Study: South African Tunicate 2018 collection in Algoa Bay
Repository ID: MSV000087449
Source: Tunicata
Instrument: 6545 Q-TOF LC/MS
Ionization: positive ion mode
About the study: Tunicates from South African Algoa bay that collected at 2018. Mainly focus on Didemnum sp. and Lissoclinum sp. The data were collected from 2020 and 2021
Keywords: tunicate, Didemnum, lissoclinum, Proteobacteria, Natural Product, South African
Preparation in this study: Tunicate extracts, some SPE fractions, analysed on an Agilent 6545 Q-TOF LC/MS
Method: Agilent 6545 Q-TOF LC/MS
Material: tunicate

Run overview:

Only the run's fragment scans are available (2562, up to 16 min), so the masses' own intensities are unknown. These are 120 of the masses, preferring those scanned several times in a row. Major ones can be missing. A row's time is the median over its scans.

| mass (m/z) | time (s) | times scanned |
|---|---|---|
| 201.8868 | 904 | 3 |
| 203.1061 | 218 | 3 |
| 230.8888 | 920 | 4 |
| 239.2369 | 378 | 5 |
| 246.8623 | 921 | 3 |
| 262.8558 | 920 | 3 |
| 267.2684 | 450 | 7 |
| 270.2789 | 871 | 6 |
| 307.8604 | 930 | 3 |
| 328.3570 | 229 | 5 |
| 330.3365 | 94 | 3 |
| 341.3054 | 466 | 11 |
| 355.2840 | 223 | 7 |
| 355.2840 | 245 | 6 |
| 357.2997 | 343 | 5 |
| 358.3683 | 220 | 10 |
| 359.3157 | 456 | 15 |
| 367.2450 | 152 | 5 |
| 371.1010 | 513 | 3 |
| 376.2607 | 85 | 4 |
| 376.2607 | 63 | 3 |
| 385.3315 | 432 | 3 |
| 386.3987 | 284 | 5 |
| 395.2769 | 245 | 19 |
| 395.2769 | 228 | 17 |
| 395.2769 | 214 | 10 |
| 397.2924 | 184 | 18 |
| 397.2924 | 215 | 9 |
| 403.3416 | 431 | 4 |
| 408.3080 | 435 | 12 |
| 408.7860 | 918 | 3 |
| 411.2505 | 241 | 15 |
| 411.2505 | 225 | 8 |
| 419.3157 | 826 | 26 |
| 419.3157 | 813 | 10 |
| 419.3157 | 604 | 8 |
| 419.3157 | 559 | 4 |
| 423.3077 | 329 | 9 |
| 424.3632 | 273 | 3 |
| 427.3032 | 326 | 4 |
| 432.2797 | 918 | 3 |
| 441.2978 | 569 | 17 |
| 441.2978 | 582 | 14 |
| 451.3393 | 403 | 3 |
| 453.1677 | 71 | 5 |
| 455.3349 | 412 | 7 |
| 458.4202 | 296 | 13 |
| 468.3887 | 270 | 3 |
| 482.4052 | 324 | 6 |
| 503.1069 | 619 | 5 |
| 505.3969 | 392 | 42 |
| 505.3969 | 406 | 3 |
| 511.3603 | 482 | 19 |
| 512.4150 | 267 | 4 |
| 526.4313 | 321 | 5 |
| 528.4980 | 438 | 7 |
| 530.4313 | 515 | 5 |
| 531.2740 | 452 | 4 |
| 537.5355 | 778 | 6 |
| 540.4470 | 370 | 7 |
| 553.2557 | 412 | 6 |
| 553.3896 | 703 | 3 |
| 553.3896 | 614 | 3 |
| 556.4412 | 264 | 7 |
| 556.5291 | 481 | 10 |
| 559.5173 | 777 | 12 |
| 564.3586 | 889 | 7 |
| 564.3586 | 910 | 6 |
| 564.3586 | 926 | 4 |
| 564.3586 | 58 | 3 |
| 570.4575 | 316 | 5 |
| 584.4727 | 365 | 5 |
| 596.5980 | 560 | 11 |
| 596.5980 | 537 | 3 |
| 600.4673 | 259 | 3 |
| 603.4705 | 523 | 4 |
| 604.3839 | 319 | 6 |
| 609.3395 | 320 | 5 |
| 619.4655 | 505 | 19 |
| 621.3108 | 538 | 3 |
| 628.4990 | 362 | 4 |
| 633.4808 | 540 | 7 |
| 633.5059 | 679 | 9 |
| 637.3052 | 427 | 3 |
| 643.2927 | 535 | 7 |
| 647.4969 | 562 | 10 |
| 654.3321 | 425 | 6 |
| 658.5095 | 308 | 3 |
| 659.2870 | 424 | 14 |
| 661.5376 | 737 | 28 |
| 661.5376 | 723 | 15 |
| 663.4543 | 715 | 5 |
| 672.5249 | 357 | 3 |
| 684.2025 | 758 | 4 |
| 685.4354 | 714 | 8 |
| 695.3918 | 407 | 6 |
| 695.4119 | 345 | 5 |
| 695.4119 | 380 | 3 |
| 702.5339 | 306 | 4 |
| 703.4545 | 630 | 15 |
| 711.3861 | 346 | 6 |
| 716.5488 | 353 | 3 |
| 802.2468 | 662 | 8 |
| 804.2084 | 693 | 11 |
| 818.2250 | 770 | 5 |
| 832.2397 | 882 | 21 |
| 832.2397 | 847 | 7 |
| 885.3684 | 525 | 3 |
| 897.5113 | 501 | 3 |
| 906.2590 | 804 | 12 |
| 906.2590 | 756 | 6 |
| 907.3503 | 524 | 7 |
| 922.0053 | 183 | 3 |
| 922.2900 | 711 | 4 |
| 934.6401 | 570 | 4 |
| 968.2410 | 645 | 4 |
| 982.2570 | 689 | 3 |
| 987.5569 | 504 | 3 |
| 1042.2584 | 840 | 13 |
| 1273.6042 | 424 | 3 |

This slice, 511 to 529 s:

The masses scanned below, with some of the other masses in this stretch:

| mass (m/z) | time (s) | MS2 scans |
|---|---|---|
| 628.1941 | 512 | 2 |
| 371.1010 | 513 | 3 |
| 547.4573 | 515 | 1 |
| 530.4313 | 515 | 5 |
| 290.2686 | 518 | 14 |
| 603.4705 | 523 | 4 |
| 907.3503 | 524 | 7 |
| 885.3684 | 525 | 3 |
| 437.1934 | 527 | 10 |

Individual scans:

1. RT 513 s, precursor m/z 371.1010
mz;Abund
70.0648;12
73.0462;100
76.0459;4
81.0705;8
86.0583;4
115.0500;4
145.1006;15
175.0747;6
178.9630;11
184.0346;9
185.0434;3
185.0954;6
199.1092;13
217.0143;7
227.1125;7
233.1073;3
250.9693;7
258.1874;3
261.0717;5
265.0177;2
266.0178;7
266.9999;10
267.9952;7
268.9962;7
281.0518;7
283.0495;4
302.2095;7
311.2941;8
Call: Small ions: 145.1006 C11H13+, 81.0705 C6H9+, 70.0648 C4H8N+.

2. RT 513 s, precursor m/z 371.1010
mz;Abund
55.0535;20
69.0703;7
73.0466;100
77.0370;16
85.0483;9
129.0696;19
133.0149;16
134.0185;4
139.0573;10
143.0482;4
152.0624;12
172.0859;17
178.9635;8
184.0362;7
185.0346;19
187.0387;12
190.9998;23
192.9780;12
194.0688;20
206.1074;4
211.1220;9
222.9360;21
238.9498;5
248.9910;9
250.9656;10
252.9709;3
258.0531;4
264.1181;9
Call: Small ions: 172.0859 C10H10N3+, 129.0696 C10H9+, 69.0703 C5H9+, 55.0535 C4H7+.

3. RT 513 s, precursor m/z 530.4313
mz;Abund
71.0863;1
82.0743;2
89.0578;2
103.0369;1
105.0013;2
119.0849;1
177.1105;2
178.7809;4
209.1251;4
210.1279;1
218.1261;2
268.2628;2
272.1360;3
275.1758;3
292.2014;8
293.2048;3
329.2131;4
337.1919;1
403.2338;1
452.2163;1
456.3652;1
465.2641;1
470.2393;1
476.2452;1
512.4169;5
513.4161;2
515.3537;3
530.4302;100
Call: Ion formula probably C32H56N3O3+. This ion alone may not settle the call.

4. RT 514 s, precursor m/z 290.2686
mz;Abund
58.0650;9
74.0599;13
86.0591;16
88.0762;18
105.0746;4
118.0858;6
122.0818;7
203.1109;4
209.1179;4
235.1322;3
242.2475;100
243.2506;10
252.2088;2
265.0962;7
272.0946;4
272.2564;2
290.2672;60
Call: Likely formula C16H35NO3 ([M+H]+, ion C16H36NO3+). (p = 0.78). Class: Organonitrogen compounds.
Peak formulas, by exact mass: m/z 290.2672 C16H36NO3+ (precursor); m/z 242.2475 C15H32NO+ (loss of CH4O2); m/z 122.0818 C4H12NO3+; m/z 118.0858 C5H12NO2+; m/z 88.0762 C4H10NO+; m/z 86.0591 C4H8NO+; m/z 74.0599 C3H8NO+; m/z 58.0650 C3H8N+

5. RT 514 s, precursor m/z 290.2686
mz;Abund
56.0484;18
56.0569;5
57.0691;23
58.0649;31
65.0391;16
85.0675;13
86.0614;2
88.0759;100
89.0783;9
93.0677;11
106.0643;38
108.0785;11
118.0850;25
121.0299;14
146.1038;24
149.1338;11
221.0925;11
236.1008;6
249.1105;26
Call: Composition C16H36NO3+; not identified further.

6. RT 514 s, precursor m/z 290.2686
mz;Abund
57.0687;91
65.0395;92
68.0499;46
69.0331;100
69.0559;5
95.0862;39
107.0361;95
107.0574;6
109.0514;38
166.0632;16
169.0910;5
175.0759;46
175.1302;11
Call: Composition C16H36NO3+; not identified further. A better scan would help confirm this.

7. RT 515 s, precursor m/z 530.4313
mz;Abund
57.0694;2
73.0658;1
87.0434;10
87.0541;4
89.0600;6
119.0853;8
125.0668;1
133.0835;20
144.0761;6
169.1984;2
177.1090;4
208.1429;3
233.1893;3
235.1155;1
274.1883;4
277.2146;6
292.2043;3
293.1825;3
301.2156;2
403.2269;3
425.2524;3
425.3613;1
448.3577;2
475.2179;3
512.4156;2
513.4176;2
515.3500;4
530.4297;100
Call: Ion formula probably C32H56N3O3+. This ion alone may not settle the call. (p = 0.59).
Peak formulas, by exact mass: m/z 530.4297 C32H56N3O3+ (precursor); m/z 448.3577 C31H46NO+; m/z 301.2156 C20H29O2+; m/z 292.2043 C18H28O3+•; m/z 233.1893 C16H25O+; m/z 144.0761 C5H10N3O2+; m/z 119.0853 C9H11+; m/z 87.0434 C4H7O2+; m/z 57.0694 C4H9+

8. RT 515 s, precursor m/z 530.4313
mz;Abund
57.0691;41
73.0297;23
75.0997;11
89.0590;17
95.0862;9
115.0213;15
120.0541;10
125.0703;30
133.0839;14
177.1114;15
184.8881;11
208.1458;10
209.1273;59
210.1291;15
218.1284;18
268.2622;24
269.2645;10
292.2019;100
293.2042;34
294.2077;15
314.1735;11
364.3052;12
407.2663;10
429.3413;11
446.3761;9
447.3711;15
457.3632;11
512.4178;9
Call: Ion formula probably C32H56N3O3+. This ion alone may not settle the call. (p = 0.63).
Peak formulas, by exact mass: m/z 512.4178 C32H54N3O2+ (loss of H2O); m/z 457.3632 C28H47N3O2+•; m/z 447.3711 C31H47N2+; m/z 292.2019 C16H26N3O2+; m/z 268.2622 C17H34NO+; m/z 218.1284 C12H16N3O+; m/z 209.1273 C11H17N2O2+; m/z 208.1458 C13H20O2+•; m/z 125.0703 C6H9N2O+; m/z 95.0862 C7H11+; m/z 57.0691 C4H9+

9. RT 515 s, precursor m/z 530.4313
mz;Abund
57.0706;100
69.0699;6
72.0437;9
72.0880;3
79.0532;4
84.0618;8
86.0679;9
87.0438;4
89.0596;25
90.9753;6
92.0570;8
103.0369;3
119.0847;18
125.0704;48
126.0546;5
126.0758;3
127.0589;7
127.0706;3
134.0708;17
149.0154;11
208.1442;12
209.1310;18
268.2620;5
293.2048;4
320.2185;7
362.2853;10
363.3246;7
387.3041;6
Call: Ion formula probably C32H56N3O3+. This ion alone may not settle the call. (p = 0.61).
Peak formulas, by exact mass: m/z 387.3041 C29H39+; m/z 363.3246 C24H43O2+; m/z 268.2620 C17H34NO+; m/z 208.1442 C11H18N3O+; m/z 134.0708 C7H8N3+; m/z 126.0546 C6H8NO2+; m/z 125.0704 C6H9N2O+; m/z 119.0847 C9H11+; m/z 79.0532 C6H7+; m/z 72.0437 C3H6NO+; m/z 69.0699 C5H9+; m/z 57.0706 C4H9+

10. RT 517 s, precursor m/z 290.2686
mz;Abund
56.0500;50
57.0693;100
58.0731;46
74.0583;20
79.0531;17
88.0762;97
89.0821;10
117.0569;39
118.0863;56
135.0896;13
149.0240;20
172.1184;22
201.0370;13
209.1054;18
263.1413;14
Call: Likely formula C16H35NO3 ([M+H]+, ion C16H36NO3+). (p = 0.75).
Peak formulas, by exact mass: m/z 118.0863 C5H12NO2+; m/z 88.0762 C4H10NO+; m/z 57.0693 C4H9+; m/z 56.0500 C3H6N+
Ranked candidates for C16H35NO3 [M+H]+: 2-[2-hydroxyethyl(3-nonoxypropyl)amino]ethanol, CCCCCCCCCOCCCN(CCO)CCO 0.17; 1-[bis(2-hydroxyethyl)amino]dodecan-2-ol, CCCCCCCCCCC(O)CN(CCO)CCO 0.05; 2-[decyl-[2-(2-hydroxyethoxy)ethyl]amino]ethanol, CCCCCCCCCCN(CCO)CCOCCO 0.03; none of these 0.75

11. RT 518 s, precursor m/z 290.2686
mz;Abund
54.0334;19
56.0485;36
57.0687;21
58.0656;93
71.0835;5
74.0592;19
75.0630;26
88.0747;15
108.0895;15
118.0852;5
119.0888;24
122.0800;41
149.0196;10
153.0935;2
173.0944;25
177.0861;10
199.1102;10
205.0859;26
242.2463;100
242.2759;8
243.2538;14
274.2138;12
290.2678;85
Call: Ion formula probably C16H36NO3+. (p = 0.89).
Peak formulas, by exact mass: m/z 290.2678 C16H36NO3+ (precursor); m/z 242.2463 C15H32NO+ (loss of CH4O2); m/z 118.0852 C5H12NO2+; m/z 88.0747 C4H10NO+; m/z 74.0592 C3H8NO+; m/z 58.0656 C3H8N+; m/z 56.0485 C3H6N+; m/z 54.0334 C3H4N+

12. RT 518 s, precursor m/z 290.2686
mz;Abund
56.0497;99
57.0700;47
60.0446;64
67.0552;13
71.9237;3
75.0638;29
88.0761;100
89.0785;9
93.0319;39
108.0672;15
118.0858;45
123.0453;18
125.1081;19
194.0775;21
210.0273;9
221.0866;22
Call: Likely formula C16H35NO3 ([M+H]+, ion C16H36NO3+). (p = 0.81).
Peak formulas, by exact mass: m/z 118.0858 C5H12NO2+; m/z 88.0761 C4H10NO+; m/z 60.0446 C2H6NO+; m/z 57.0700 C4H9+; m/z 56.0497 C3H6N+
Ranked candidates: hydroxyhexadecanoate, CCCCCCCCCCCCCCC(O)C(=O)O as [M+NH4]+ 0.08; hexadecaneperoxoic acid, CCCCCCCCCCCCCCCC(=O)OO as [M+NH4]+ 0.05; 2-[2-hydroxyethyl(3-nonoxypropyl)amino]ethanol, CCCCCCCCCOCCCN(CCO)CCO as [M+H]+ 0.05; Hexadecanoic acid, 8-hydroxy-, (S)-, CCCCCCCCC(O)CCCCCCC(=O)O as [M+NH4]+ 0.05; 9-hydroxyhexadecanoic acid, CCCCCCCC(O)CCCCCCCC(=O)O as [M+NH4]+ 0.05; none of these 0.72

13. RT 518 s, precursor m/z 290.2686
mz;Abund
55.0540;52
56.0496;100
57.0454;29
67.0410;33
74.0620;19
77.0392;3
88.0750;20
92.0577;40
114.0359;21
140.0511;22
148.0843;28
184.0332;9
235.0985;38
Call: Likely formula C16H35NO3 ([M+H]+, ion C16H36NO3+). A better scan would help confirm this. (p = 0.77).
Peak formulas, by exact mass: m/z 88.0750 C4H10NO+; m/z 56.0496 C3H6N+; m/z 55.0540 C4H7+

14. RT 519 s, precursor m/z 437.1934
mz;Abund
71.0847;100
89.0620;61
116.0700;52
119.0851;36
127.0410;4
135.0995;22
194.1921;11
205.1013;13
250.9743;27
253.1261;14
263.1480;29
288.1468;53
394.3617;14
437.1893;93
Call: Small ions: 119.0851 C9H11+, 116.0700 C5H10NO2+, 71.0847 C5H11+.

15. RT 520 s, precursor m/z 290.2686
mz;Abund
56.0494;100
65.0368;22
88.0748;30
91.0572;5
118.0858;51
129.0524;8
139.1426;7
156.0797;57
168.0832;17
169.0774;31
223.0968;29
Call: Composition C16H36NO3+; not identified further. (p = 0.90).
Peak formulas, by exact mass: m/z 118.0858 C5H12NO2+; m/z 88.0748 C4H10NO+; m/z 56.0494 C3H6N+

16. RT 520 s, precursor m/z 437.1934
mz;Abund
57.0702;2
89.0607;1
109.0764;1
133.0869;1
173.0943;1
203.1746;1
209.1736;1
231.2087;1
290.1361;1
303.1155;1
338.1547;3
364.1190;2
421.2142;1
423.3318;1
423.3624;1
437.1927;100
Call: Ion formula probably C24H30NaO6+. A better scan would help confirm this.

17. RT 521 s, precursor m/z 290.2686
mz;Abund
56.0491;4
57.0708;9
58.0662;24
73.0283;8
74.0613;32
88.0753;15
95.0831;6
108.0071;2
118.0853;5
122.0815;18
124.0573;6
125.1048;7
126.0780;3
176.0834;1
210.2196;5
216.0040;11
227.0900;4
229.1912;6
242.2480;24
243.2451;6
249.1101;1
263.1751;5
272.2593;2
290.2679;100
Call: Ion formula probably C16H36NO3+.

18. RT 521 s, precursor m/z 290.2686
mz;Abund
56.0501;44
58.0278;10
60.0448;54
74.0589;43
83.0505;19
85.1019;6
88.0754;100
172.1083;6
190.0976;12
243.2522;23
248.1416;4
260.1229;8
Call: Composition C16H36NO3+; not identified further. (p = 0.91).
Peak formulas, by exact mass: m/z 88.0754 C4H10NO+; m/z 85.1019 C6H13+; m/z 60.0448 C2H6NO+; m/z 58.0278 C2H4NO+; m/z 56.0501 C3H6N+
Ranked candidates: 16-hydroxypalmitic acid, O=C(O)CCCCCCCCCCCCCCCO as [M+NH4]+ 0.24; CC(C)CCCOCC(O)CNCC(C)(C)CCCO as [M+H]+ 0.05; none of these 0.71

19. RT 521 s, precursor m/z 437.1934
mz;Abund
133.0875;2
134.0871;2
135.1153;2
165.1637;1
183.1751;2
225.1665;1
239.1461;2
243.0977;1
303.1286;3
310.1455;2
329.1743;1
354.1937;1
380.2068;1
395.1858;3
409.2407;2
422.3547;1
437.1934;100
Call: Ion formula probably C24H30NaO6+. A better scan would help confirm this.

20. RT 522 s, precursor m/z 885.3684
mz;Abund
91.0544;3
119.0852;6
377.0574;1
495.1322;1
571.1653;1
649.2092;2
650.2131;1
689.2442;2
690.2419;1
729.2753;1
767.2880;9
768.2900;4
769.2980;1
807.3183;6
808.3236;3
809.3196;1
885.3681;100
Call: [M+H]+ of C53H58O8P2; best candidate, uncertain: CC(C)(c1ccccc1)c1ccc(OP2(=O)OCC3(CO2)COP(=O)(Oc2ccc(C(C)(C)c4ccccc4)cc2C(C)(C)c2ccccc2)OC3)c(C(C)(C)c2ccccc2)c1. (p = 0.54).
Peak formulas, by exact mass: m/z 885.3681 C53H59O8P2+ (precursor); m/z 807.3183 C47H53O8P2+ (loss of C6H6); m/z 769.2980 C51H47O3P2+; m/z 729.2753 C41H47O8P2+; m/z 650.2131 C42H36O3P2+•; m/z 649.2092 C35H39O8P2+; m/z 495.1322 C23H29O8P2+; m/z 119.0852 C9H11+; m/z 91.0544 C7H7+
Ranked candidates for C53H58O8P2 [M+H]+: CC(C)(c1ccccc1)c1ccc(OP2(=O)OCC3(CO2)COP(=O)(Oc2ccc(C(C)(C)c4ccccc4)cc2C(C)(C)c2ccccc2)OC3)c(C(C)(C)c2ccccc2)c1 0.54; none of these 0.46

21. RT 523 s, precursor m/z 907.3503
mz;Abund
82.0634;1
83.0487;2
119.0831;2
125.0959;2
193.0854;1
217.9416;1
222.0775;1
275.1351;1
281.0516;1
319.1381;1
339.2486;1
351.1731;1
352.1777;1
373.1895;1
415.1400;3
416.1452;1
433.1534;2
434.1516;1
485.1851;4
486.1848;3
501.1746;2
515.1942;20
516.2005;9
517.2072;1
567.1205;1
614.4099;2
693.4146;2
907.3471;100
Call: Elutes with scan 20, and the two masses fit one molecule, C53H58O8P2, as [M+H]+ there and [M+Na]+ here. [M+Na]+ of C53H58O8P2; best candidate, uncertain: CC(C)(c1ccccc1)c1ccc(OP2(=O)OCC3(CO2)COP(=O)(Oc2ccc(C(C)(C)c4ccccc4)cc2C(C)(C)c2ccccc2)OC3)c(C(C)(C)c2ccccc2)c1. This ion alone may not settle the call. (p = 0.60).
Peak formulas, by exact mass: m/z 907.3471 C53H58NaO8P2+ (precursor); m/z 339.2486 C18H36NaO4+; m/z 193.0854 C11H13O3+; m/z 125.0959 C8H13O+; m/z 83.0487 C5H7O+

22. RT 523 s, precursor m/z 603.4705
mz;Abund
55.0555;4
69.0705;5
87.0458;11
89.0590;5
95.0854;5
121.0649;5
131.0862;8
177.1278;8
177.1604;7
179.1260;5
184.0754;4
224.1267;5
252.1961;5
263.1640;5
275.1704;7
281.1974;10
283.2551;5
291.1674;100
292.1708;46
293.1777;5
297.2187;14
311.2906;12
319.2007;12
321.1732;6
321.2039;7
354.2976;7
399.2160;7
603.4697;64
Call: Small ions: 131.0862 C10H11+, 95.0854 C7H11+.

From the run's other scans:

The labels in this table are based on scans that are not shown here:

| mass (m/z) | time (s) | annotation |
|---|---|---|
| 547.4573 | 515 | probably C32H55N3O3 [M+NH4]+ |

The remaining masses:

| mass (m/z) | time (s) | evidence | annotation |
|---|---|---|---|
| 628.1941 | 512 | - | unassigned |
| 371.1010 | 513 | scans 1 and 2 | unassigned |
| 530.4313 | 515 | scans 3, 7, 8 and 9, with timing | probably [M+H]+ of the molecule that gives 547.4573 (C32H55N3O3) |
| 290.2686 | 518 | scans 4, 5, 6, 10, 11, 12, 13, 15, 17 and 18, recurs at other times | probably C16H35NO3 [M+H]+ (perhaps background, or a peak's tail) |
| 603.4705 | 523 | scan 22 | unassigned |
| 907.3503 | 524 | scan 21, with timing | probably [M+Na]+ of the molecule that gives 885.3684 (C53H58O8P2), usually a lab contaminant |
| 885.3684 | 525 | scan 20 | tentatively CC(C)(c1ccccc1)c1ccc(OP2(=O)OCC3(CO2)COP(=O)(Oc2ccc(C(C)(C)c4ccccc4)cc2C(C)(C)c2ccccc2)OC3)c(C(C)(C)c2ccccc2)c1, C53H58O8P2 [M+H]+, usually a lab contaminant |
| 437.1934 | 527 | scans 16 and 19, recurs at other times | tentatively C24H30NaO6+ (perhaps background, or a peak's tail) |

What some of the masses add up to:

- At 515 s, 2 masses probably come from one molecule, C32H55N3O3: 547.4573 [M+NH4]+ and 530.4313 [M+H]+.
- At 525 s, 2 masses probably come from one molecule, tentatively CC(C)(c1ccccc1)c1ccc(OP2(=O)OCC3(CO2)COP(=O)(Oc2ccc(C(C)(C)c4ccccc4)cc2C(C)(C)c2ccccc2)OC3)c(C(C)(C)c2ccccc2)c1 (C53H58O8P2), usually a lab contaminant: 885.3684 [M+H]+ and 907.3503 [M+Na]+.